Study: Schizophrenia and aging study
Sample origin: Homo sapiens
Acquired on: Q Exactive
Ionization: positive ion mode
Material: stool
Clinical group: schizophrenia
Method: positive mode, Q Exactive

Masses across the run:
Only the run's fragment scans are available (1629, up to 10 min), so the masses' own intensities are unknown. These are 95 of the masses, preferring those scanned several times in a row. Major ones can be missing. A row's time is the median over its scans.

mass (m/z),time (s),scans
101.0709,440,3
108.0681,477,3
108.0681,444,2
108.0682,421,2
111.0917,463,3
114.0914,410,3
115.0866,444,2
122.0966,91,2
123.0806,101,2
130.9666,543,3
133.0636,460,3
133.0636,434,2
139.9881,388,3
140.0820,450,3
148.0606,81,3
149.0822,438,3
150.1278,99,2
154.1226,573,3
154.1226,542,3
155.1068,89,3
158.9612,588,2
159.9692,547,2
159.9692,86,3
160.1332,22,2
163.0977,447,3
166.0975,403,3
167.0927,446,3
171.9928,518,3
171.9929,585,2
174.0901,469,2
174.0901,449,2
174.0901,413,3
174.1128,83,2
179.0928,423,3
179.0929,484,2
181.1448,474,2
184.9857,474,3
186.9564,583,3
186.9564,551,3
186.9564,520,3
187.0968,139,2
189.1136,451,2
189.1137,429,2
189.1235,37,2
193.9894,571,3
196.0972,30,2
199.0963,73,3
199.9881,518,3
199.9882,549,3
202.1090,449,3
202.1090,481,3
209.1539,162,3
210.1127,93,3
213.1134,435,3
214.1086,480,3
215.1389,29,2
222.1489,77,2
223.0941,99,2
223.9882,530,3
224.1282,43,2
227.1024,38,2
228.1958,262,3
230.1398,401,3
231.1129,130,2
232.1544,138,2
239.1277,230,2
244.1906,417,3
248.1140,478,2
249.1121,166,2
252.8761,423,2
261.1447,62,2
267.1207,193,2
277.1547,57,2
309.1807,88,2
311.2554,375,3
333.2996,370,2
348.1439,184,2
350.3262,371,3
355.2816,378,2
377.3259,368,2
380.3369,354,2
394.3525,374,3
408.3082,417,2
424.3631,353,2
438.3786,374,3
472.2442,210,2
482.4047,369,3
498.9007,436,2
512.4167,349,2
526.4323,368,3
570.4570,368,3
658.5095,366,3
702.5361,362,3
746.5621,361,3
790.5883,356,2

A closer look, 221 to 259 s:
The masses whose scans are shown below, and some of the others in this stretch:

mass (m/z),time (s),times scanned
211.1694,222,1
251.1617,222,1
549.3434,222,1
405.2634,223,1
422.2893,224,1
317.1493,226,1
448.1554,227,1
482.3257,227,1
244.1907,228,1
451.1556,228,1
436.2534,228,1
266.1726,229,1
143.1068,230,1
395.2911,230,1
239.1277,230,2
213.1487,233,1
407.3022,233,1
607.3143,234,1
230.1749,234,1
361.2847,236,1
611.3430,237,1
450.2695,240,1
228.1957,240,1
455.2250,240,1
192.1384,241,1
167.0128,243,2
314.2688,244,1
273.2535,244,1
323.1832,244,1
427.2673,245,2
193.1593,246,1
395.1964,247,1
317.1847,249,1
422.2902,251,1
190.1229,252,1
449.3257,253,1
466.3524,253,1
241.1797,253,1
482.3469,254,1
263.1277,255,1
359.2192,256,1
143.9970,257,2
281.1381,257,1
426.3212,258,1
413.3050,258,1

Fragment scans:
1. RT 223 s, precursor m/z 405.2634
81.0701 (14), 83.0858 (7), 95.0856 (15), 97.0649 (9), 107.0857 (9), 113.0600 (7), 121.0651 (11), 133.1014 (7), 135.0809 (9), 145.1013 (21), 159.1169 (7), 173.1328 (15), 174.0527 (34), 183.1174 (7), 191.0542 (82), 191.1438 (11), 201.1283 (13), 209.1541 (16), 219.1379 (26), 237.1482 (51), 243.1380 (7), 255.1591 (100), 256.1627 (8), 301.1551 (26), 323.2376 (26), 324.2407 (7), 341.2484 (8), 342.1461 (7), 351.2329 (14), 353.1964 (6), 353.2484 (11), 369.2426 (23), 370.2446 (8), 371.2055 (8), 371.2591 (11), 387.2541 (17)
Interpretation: Ion C24H37O5+, likely [M+H]+ of C24H36O5; structure open. Estimated probability 0.91.
Ranked candidates for C24H36O5 [M+H]+:
- 7beta-hydroxy-3,12-dioxo-5beta-cholan-24-oate, CC(CCC(=O)O)C1CCC2C3C(O)CC4CC(=O)CCC4(C)C3CC(=O)C12C: 8%
- 3alpha,11-Dihydroxy-12-oxo-5beta-chol-9(11)-en-24-oic Acid, CC(CCC(=O)O)C1CCC2C3CCC4CC(O)CCC4(C)C3=C(O)C(=O)C12C: 8%
- 3alpha-Hydroxy-1,7-dioxo-5beta-cholan-24-oic Acid, CC(CCC(=O)O)C1CCC2C3C(=O)CC4CC(O)CC(=O)C4(C)C3CCC12C: 4%
- something else: 80%
Fragment ions:
- 387.2541 C24H35O4+ loss of H2O
- 369.2426 C24H33O3+ loss of 2 H2O
- 351.2329 C24H31O2+ loss of 3 H2O
- 341.2484 C23H33O2+ loss of CH2O2 + H2O
- 323.2376 C23H31O+
- 255.1591 C14H23O4+
- 243.1380 C16H19O2+
- 237.1482 C14H21O3+
- 219.1379 C14H19O2+
- 209.1541 C13H21O2+
- 201.1283 C14H17O+
- 191.1438 C13H19O+
- 183.1174 C14H15+
- 173.1328 C13H17+
- 159.1169 C12H15+
- 145.1013 C11H13+
- 135.0809 C9H11O+
- 133.1014 C10H13+
- 121.0651 C8H9O+
- 113.0600 C6H9O2+
- 107.0857 C8H11+
- 97.0649 C6H9O+
- 95.0856 C7H11+
- 83.0858 C6H11+
- 81.0701 C6H9+

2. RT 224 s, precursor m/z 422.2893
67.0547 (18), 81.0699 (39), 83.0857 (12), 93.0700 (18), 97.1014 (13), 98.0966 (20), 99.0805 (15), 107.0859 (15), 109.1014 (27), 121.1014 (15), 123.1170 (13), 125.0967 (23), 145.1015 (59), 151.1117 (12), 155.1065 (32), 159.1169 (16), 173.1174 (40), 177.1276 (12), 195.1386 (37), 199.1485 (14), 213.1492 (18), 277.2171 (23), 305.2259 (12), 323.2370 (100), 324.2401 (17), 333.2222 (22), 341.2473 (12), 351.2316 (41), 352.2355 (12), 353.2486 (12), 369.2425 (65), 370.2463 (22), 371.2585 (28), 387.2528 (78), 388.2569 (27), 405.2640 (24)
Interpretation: Comes out with scan 1, and the two masses fit one molecule, C24H36O5, as [M+H]+ there and [M+NH4]+ here. That would make the ion C24H40NO5+.
Fragment ions:
- 405.2640 C24H37O5+ loss of NH3
- 387.2528 C24H35O4+ loss of H2O + NH3
- 369.2425 C24H33O3+ loss of 2 H2O + NH3
- 351.2316 C24H31O2+
- 341.2473 C23H33O2+
- 333.2222 C24H29O+
- 323.2370 C23H31O+
- 305.2259 C23H29+
- 277.2171 C18H29O2+
- 213.1492 C12H21O3+
- 199.1485 C15H19+
- 195.1386 C12H19O2+
- 177.1276 C12H17O+
- 173.1174 C9H17O3+
- 159.1169 C12H15+
- 155.1065 C9H15O2+
- 151.1117 C10H15O+
- 145.1015 C11H13+
- 125.0967 C8H13O+
- 123.1170 C9H15+
- 121.1014 C9H13+
- 109.1014 C8H13+
- 107.0859 C8H11+
- 99.0805 C6H11O+
- 97.1014 C7H13+
- 93.0700 C7H9+
- 83.0857 C6H11+
- 81.0699 C6H9+
- 67.0547 C5H7+

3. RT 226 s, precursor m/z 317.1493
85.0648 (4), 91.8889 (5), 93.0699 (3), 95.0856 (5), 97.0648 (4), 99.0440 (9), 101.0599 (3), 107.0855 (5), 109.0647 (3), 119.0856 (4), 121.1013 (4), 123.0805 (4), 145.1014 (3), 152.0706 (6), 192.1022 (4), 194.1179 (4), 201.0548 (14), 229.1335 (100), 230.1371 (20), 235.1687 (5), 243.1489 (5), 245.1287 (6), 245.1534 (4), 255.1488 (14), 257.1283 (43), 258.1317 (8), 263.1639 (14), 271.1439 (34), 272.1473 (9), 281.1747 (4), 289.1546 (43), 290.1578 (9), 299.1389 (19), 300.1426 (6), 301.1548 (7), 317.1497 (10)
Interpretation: Ion C17H21N2O4+, likely [M+H]+ of C17H20N2O4; structure open. Estimated probability 0.78.
Fragment ions:
- 317.1497 C17H21N2O4+ precursor
- 299.1389 C17H19N2O3+ loss of H2O
- 289.1546 C16H21N2O3+ loss of CO
- 271.1439 C16H19N2O2+ loss of CH2O2
- 257.1283 C15H17N2O2+ loss of C2H4O2
- 255.1488 C16H19N2O+ loss of CH2O3
- 245.1287 C14H17N2O2+ loss of C3H4O2
- 243.1489 C15H19N2O+ loss of C2H2O3
- 229.1335 C14H17N2O+ loss of C3H4O3
- 201.0548 C12H9O3+
- 194.1179 C11H16NO2+
- 152.0706 C8H10NO2+
- 123.0805 C8H11O+
- 121.1013 C9H13+
- 107.0855 C8H11+
- 99.0440 C5H7O2+
- 97.0648 C6H9O+
- 95.0856 C7H11+

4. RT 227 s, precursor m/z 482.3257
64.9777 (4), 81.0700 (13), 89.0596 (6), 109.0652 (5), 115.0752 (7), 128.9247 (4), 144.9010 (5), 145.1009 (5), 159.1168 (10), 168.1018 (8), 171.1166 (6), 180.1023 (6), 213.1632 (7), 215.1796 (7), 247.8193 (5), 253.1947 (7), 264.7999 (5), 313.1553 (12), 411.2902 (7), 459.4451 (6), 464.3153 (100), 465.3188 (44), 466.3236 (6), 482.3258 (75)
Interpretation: Mass differences fit H2O to 464.3153. Fragments with one fitting formula: 171.1166 C13H15+, 159.1168 C12H15+, 145.1009 C11H13+, 109.0652 C7H9O+, 89.0596 C4H9O2+, 81.0700 C6H9+.

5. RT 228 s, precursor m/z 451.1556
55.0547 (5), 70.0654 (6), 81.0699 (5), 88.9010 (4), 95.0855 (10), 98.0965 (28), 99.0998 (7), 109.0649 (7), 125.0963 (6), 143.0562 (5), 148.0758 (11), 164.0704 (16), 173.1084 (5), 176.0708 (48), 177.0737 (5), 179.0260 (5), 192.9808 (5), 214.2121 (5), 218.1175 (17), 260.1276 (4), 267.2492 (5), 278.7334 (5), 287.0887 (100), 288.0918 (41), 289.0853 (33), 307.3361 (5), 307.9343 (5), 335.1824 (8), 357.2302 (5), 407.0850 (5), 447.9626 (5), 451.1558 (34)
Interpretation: Fragments with one fitting formula: 125.0963 C8H13O+, 109.0649 C7H9O+, 98.0965 C6H12N+, 95.0855 C7H11+, 70.0654 C4H8N+.

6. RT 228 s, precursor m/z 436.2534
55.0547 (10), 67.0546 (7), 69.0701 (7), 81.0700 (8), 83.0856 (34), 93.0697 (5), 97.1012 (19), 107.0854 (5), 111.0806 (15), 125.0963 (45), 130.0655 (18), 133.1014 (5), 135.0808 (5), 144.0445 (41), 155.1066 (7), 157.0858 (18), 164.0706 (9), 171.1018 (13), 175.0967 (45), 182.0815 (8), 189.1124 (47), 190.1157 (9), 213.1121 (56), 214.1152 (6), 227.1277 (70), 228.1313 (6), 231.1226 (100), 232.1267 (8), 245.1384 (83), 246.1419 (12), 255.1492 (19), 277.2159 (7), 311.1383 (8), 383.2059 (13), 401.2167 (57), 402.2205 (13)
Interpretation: The ion is C20H38NO9+. Estimated probability 0.99.
Fragment ions:
- 401.2167 C20H33O8+ loss of H2O + NH3
- 383.2059 C20H31O7+ loss of 2 H2O + NH3
- 277.2159 C18H29O2+
- 245.1384 C12H21O5+
- 231.1226 C11H19O5+
- 227.1277 C12H19O4+
- 213.1121 C11H17O4+
- 189.1124 C9H17O4+
- 182.0815 C9H12NO3+
- 175.0967 C8H15O4+
- 171.1018 C9H15O3+
- 164.0706 C9H10NO2+
- 157.0858 C8H13O3+
- 155.1066 C9H15O2+
- 135.0808 C9H11O+
- 133.1014 C10H13+
- 125.0963 C8H13O+
- 111.0806 C7H11O+
- 107.0854 C8H11+
- 97.1012 C7H13+
- 93.0697 C7H9+
- 83.0856 C6H11+
- 81.0700 C6H9+
- 69.0701 C5H9+
- 67.0546 C5H7+
- 55.0547 C4H7+

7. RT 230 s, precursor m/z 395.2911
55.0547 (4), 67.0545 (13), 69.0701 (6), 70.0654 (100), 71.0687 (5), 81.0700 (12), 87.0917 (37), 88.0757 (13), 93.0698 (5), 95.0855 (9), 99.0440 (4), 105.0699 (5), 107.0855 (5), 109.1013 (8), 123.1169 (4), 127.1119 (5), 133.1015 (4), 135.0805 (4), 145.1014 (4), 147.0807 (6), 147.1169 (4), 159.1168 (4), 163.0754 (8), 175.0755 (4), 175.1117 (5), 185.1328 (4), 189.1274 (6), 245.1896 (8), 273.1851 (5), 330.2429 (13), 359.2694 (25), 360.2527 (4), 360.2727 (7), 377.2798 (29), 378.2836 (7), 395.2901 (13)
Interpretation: Ion C22H39N2O4+, likely [M+H]+ of C22H38N2O4; structure open. Estimated probability 0.82.
Fragment ions:
- 395.2901 C22H39N2O4+ precursor
- 377.2798 C22H37N2O3+ loss of H2O
- 360.2527 C22H34NO3+ loss of H2O + NH3
- 359.2694 C22H35N2O2+ loss of 2 H2O
- 330.2429 C21H32NO2+
- 245.1896 C17H25O+
- 189.1274 C13H17O+
- 175.1117 C12H15O+
- 163.0754 C10H11O2+
- 159.1168 C12H15+
- 147.0807 C10H11O+
- 145.1014 C11H13+
- 135.0805 C9H11O+
- 127.1119 C8H15O+
- 123.1169 C9H15+
- 109.1013 C8H13+
- 107.0855 C8H11+
- 105.0699 C8H9+
- 99.0440 C5H7O2+
- 95.0855 C7H11+
- 93.0698 C7H9+
- 88.0757 C4H10NO+
- 87.0917 C4H11N2+
- 81.0700 C6H9+
- 70.0654 C4H8N+
- 69.0701 C5H9+
- 67.0545 C5H7+
- 55.0547 C4H7+

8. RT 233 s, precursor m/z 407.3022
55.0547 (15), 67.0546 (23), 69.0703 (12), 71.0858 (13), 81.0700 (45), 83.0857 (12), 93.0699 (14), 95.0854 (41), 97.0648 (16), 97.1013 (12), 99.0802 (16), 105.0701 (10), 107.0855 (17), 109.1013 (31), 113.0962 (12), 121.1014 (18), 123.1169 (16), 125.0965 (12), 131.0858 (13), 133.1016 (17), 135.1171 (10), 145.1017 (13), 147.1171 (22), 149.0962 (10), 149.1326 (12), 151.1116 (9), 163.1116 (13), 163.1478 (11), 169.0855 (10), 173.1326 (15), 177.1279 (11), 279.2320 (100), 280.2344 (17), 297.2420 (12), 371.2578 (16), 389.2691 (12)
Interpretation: Ion C21H43O7+, likely [M+H]+ of C21H42O7; structure open. Estimated probability 0.73.
Fragment ions:
- 297.2420 C18H33O3+
- 279.2320 C18H31O2+
- 177.1279 C12H17O+
- 173.1326 C13H17+
- 169.0855 C9H13O3+
- 163.1478 C12H19+
- 163.1116 C11H15O+
- 151.1116 C10H15O+
- 149.1326 C11H17+
- 149.0962 C10H13O+
- 147.1171 C11H15+
- 145.1017 C11H13+
- 135.1171 C10H15+
- 133.1016 C10H13+
- 131.0858 C10H11+
- 125.0965 C8H13O+
- 123.1169 C9H15+
- 121.1014 C9H13+
- 113.0962 C7H13O+
- 109.1013 C8H13+
- 107.0855 C8H11+
- 105.0701 C8H9+
- 99.0802 C6H11O+
- 97.1013 C7H13+
- 97.0648 C6H9O+
- 95.0854 C7H11+
- 93.0699 C7H9+
- 83.0857 C6H11+
- 81.0700 C6H9+
- 71.0858 C5H11+
- 69.0703 C5H9+
- 67.0546 C5H7+
- 55.0547 C4H7+

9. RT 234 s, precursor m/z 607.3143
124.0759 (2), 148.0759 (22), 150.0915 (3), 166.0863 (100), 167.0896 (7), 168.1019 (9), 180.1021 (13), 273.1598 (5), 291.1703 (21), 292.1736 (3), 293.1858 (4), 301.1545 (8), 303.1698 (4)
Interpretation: The ion is C33H43N4O7+. Estimated probability 0.97.
Fragment ions:
- 301.1545 C17H21N2O3+
- 291.1703 C16H23N2O3+
- 273.1598 C16H21N2O2+
- 180.1021 C10H14NO2+
- 168.1019 C9H14NO2+
- 166.0863 C9H12NO2+
- 148.0759 C9H10NO+

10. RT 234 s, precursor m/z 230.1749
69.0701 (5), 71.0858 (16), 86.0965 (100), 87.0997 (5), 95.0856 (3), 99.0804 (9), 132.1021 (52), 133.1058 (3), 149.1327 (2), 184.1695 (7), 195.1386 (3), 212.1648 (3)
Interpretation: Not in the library, but it fragments like Leu-C7:0 (CCCCCCC(=O)NC(CC(C)C)C(=O)O) offset by -14.0157 = -CH2. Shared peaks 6, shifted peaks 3. That gives C12H23NO3 ([M+H]+). Reads as one CH2 fewer (demethylated form or lower homolog).
Fragment ions:
- 212.1648 C12H22NO2+ loss of H2O
- 184.1695 C11H22NO+ loss of CH2O2
- 132.1021 C6H14NO2+ loss of C6H10O
- 99.0804 C6H11O+
- 95.0856 C7H11+
- 86.0965 C5H12N+
- 71.0858 C5H11+
- 69.0701 C5H9+

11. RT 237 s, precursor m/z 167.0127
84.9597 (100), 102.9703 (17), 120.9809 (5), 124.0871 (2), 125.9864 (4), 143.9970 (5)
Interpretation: Likely calcium adduct ion: CaC5H7N2O2+. Estimated probability 0.89.

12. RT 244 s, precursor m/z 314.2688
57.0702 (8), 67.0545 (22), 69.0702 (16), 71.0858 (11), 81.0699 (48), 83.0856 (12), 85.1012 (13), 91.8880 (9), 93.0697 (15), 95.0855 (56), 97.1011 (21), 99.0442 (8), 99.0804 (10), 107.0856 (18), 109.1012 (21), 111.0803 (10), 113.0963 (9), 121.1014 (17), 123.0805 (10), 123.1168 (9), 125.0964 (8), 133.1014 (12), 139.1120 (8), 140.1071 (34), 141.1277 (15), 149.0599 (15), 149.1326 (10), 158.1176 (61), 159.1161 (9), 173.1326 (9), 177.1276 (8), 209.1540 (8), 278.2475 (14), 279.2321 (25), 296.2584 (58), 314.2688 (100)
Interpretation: The ion is C18H36NO3+. Estimated probability 1.00.
Fragment ions:
- 314.2688 C18H36NO3+ precursor
- 296.2584 C18H34NO2+ loss of H2O
- 279.2321 C18H31O2+ loss of H2O + NH3
- 278.2475 C18H32NO+ loss of 2 H2O
- 159.1161 C12H15+
- 158.1176 C8H16NO2+
- 149.1326 C11H17+
- 141.1277 C9H17O+
- 140.1071 C8H14NO+
- 139.1120 C9H15O+
- 133.1014 C10H13+
- 125.0964 C8H13O+
- 123.1168 C9H15+
- 123.0805 C8H11O+
- 121.1014 C9H13+
- 113.0963 C7H13O+
- 111.0803 C7H11O+
- 109.1012 C8H13+
- 107.0856 C8H11+
- 99.0804 C6H11O+
- 99.0442 C5H7O2+
- 97.1011 C7H13+
- 95.0855 C7H11+
- 93.0697 C7H9+
- 85.1012 C6H13+
- 83.0856 C6H11+
- 81.0699 C6H9+
- 71.0858 C5H11+
- 69.0702 C5H9+
- 67.0545 C5H7+
- 57.0702 C4H9+

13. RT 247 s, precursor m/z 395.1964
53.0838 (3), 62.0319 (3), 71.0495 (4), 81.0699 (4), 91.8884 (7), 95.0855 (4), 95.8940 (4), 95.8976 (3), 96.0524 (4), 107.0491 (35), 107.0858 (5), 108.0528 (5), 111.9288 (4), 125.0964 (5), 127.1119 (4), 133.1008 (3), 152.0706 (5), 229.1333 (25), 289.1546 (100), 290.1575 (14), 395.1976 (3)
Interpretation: Ion C23H27N2O4+, likely [M+H]+ of C23H26N2O4; structure open. Estimated probability 0.95.
Fragment ions:
- 395.1976 C23H27N2O4+ precursor
- 289.1546 C16H21N2O3+
- 229.1333 C14H17N2O+
- 152.0706 C8H10NO2+
- 125.0964 C8H13O+
- 107.0858 C8H11+
- 107.0491 C7H7O+
- 71.0495 C4H7O+

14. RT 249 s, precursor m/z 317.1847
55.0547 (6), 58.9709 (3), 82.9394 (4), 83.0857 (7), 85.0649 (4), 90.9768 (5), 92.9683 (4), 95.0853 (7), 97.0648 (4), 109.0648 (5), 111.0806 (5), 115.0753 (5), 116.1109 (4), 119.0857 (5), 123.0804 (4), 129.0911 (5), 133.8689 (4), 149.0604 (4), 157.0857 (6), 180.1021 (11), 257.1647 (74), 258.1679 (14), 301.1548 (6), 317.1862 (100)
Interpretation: Mass differences fit C2H4O2 to 257.1647. Fragments with one fitting formula: 129.0911 C7H13O2+, 119.0857 C9H11+, 115.0753 C6H11O2+, 111.0806 C7H11O+, 109.0648 C7H9O+, 97.0648 C6H9O+, 95.0853 C7H11+, 85.0649 C5H9O+, 83.0857 C6H11+, 55.0547 C4H7+.

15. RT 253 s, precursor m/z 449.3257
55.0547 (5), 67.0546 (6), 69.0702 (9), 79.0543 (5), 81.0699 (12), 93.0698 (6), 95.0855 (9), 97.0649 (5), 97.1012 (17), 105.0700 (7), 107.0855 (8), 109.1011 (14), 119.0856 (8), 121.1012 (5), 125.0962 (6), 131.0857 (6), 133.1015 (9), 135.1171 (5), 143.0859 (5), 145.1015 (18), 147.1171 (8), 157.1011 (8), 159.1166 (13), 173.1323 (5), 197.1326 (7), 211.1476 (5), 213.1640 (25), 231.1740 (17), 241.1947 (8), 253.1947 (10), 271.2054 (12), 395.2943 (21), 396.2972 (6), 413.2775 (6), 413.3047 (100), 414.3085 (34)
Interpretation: The ion is C27H45O5+. Estimated probability 0.99. Likely class: Steroids and steroid derivatives.
Ranked candidates for C27H46O6 [M+H-H2O]+:
- CC(CCCC(C)C1C(O)CC2C3C(O)CC4CC(O)CCC4(C)C3CC(O)C21C)C(=O)O: 43%
- CC(CCC(O)C(C)C(=O)O)C1C(O)CC2C3C(O)CC4CC(O)CCC4(C)C3CCC21C: 3%
- CC(CCCC(C)C1CCC2C3C(O)CC4CC(O)C(O)CC4(C)C3CC(O)C12C)C(=O)O: 3%
- something else: 51%
Fragment ions:
- 413.3047 C27H41O3+ loss of 2 H2O
- 395.2943 C27H39O2+ loss of 3 H2O
- 271.2054 C19H27O+
- 241.1947 C18H25+
- 231.1740 C16H23O+
- 213.1640 C16H21+
- 211.1476 C16H19+
- 197.1326 C15H17+
- 173.1323 C13H17+
- 159.1166 C12H15+
- 157.1011 C12H13+
- 147.1171 C11H15+
- 145.1015 C11H13+
- 143.0859 C11H11+
- 135.1171 C10H15+
- 133.1015 C10H13+
- 131.0857 C10H11+
- 125.0962 C8H13O+
- 121.1012 C9H13+
- 119.0856 C9H11+
- 109.1011 C8H13+
- 107.0855 C8H11+
- 105.0700 C8H9+
- 97.1012 C7H13+
- 97.0649 C6H9O+
- 95.0855 C7H11+
- 93.0698 C7H9+
- 81.0699 C6H9+
- 79.0543 C6H7+
- 69.0702 C5H9+
- 67.0546 C5H7+
- 55.0547 C4H7+

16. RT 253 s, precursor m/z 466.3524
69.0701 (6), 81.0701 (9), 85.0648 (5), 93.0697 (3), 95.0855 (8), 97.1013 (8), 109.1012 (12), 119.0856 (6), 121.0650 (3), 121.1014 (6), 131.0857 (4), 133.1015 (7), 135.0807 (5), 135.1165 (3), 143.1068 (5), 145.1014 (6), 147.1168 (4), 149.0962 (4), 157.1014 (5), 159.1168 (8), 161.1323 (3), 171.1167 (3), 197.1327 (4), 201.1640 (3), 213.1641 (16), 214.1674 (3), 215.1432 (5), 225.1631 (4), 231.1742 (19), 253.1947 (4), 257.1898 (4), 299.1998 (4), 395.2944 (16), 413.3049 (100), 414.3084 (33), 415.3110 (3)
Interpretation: Ion C27H48NO5+, likely [M+NH4]+ of C27H44O5; structure open. Estimated probability 0.87.
Ranked candidates for C27H44O5 [M+NH4]+:
- CC(=CCCC(C)C1CCC2C3C(O)CC4CC(O)CCC4(C)C3CC(O)C12C)C(=O)O: 15%
- C=CCC1C(O)C2C(CC(O)C3(C)C(C(C)CCC(=O)O)CCC23)C2(C)CCC(O)CC12: 7%
- something else: 78%
Fragment ions:
- 413.3049 C27H41O3+ loss of 2 H2O + NH3
- 395.2944 C27H39O2+
- 231.1742 C16H23O+
- 215.1432 C15H19O+
- 213.1641 C16H21+
- 197.1327 C15H17+
- 159.1168 C12H15+
- 157.1014 C12H13+
- 147.1168 C11H15+
- 145.1014 C11H13+
- 143.1068 C8H15O2+
- 135.0807 C9H11O+
- 133.1015 C10H13+
- 131.0857 C10H11+
- 121.1014 C9H13+
- 119.0856 C9H11+
- 109.1012 C8H13+
- 97.1013 C7H13+
- 95.0855 C7H11+
- 85.0648 C5H9O+
- 81.0701 C6H9+
- 69.0701 C5H9+

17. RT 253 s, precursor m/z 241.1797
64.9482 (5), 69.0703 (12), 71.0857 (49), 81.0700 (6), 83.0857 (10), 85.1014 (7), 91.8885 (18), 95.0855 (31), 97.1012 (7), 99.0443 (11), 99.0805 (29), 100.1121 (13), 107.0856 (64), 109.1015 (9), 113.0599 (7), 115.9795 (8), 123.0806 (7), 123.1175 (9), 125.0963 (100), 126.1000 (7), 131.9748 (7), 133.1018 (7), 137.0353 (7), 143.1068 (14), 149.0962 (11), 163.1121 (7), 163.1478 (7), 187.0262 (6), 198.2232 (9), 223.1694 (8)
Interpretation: The ion is C14H25O3+. Estimated probability 0.93.
Fragment ions:
- 223.1694 C14H23O2+ loss of H2O
- 163.1478 C12H19+ loss of C2H6O3
- 163.1121 C11H15O+
- 143.1068 C8H15O2+ loss of C6H10O
- 125.0963 C8H13O+
- 123.1175 C9H15+
- 123.0806 C8H11O+
- 113.0599 C6H9O2+
- 109.1015 C8H13+
- 107.0856 C8H11+
- 99.0805 C6H11O+
- 99.0443 C5H7O2+
- 97.1012 C7H13+
- 95.0855 C7H11+
- 85.1014 C6H13+
- 83.0857 C6H11+
- 81.0700 C6H9+
- 71.0857 C5H11+
- 69.0703 C5H9+

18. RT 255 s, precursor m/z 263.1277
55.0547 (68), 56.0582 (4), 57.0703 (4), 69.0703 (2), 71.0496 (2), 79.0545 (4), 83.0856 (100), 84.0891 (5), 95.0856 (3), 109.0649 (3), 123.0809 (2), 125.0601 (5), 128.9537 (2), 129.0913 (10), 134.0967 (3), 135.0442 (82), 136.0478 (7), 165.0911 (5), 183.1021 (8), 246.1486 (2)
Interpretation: The ion is C15H19O4+. Estimated probability 1.00.
Fragment ions:
- 183.1021 C10H15O3+ loss of C5H4O
- 165.0911 C10H13O2+ loss of C5H6O2
- 135.0442 C8H7O2+
- 129.0913 C7H13O2+
- 125.0601 C7H9O2+
- 83.0856 C6H11+
- 55.0547 C4H7+

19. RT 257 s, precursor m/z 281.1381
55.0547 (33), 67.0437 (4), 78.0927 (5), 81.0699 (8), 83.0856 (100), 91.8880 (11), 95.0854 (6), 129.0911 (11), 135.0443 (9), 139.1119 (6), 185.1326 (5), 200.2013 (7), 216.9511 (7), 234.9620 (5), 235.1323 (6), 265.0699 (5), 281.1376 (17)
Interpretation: Tentatively 3-(4-carboxy-4-methylpentoxy)-4-methylbenzoic acid, Cc1ccc(C(=O)O)cc1OCCCC(C)(C)C(=O)O (C15H20O5, [M+H]+). Estimated probability 0.64. Likely class: Benzene and substituted derivatives.
Ranked candidates for C15H20O5 [M+H]+:
- 3-(4-carboxy-4-methylpentoxy)-4-methylbenzoic acid, Cc1ccc(C(=O)O)cc1OCCCC(C)(C)C(=O)O: 64%
- something else: 36%
Fragment ions:
- 281.1376 C15H21O5+ precursor
- 235.1323 C14H19O3+ loss of CH2O2
- 185.1326 C14H17+ loss of CH4O5
- 139.1119 C9H15O+
- 135.0443 C8H7O2+
- 129.0911 C7H13O2+
- 95.0854 C7H11+
- 83.0856 C6H11+
- 81.0699 C6H9+
- 55.0547 C4H7+

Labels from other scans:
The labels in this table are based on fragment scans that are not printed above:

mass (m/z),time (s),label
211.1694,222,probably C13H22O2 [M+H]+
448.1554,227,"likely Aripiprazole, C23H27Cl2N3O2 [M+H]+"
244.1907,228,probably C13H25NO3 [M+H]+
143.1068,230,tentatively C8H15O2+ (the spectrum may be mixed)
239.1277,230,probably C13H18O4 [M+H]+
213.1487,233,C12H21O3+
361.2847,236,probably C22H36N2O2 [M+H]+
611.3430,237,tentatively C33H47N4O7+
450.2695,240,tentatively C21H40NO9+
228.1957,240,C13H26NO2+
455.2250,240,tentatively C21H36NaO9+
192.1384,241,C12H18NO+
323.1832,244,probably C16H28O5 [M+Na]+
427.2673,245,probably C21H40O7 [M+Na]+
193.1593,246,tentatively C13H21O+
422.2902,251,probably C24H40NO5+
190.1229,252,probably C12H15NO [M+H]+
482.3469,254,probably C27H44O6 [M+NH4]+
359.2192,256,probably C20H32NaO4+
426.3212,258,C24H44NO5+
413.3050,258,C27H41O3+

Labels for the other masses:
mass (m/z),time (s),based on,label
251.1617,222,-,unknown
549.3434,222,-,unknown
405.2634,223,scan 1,probably C24H36O5 [M+H]+
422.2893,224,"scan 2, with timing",probably [M+NH4]+ of the molecule that gives 405.2634 (C24H36O5)
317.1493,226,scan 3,probably C17H20N2O4 [M+H]+
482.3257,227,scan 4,unknown
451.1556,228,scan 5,unknown
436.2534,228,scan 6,C20H38NO9+
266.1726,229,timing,probably [M+Na]+ of the molecule that gives 244.1907 (C13H25NO3)
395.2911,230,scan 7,probably C22H38N2O4 [M+H]+
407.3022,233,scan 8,probably C21H42O7 [M+H]+
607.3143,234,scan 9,C33H43N4O7+
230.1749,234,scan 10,probably C12H23NO3 [M+H]+
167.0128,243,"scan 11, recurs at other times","probably a calcium adduct ion (perhaps background, or a peak's tail)"
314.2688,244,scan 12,C18H36NO3+
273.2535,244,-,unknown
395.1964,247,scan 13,probably C23H26N2O4 [M+H]+
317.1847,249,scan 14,unknown
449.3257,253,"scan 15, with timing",probably [M+H]+ of the molecule that gives 466.3524 (C27H44O5)
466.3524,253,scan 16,probably C27H44O5 [M+NH4]+
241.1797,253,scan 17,C14H25O3+
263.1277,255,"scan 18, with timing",probably [M+H-H2O]+ of the molecule that gives 281.1381 (C15H20O5)
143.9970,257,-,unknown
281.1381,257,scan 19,"tentatively 3-(4-carboxy-4-methylpentoxy)-4-methylbenzoic acid, C15H20O5 [M+H]+"

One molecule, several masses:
- At 223 s, 2 masses probably come from one molecule, C24H36O5: 405.2634 [M+H]+ and 422.2893 [M+NH4]+.
- At 228 s, 2 masses probably come from one molecule, C13H25NO3: 244.1907 [M+H]+ and 266.1726 [M+Na]+.
- At 253 s, 2 masses probably come from one molecule, C27H44O5: 466.3524 [M+NH4]+ and 449.3257 [M+H]+.
- At 257 s, 2 masses probably come from one molecule, tentatively 3-(4-carboxy-4-methylpentoxy)-4-methylbenzoic acid (C15H20O5): 281.1381 [M+H]+ and 263.1277 [M+H-H2O]+.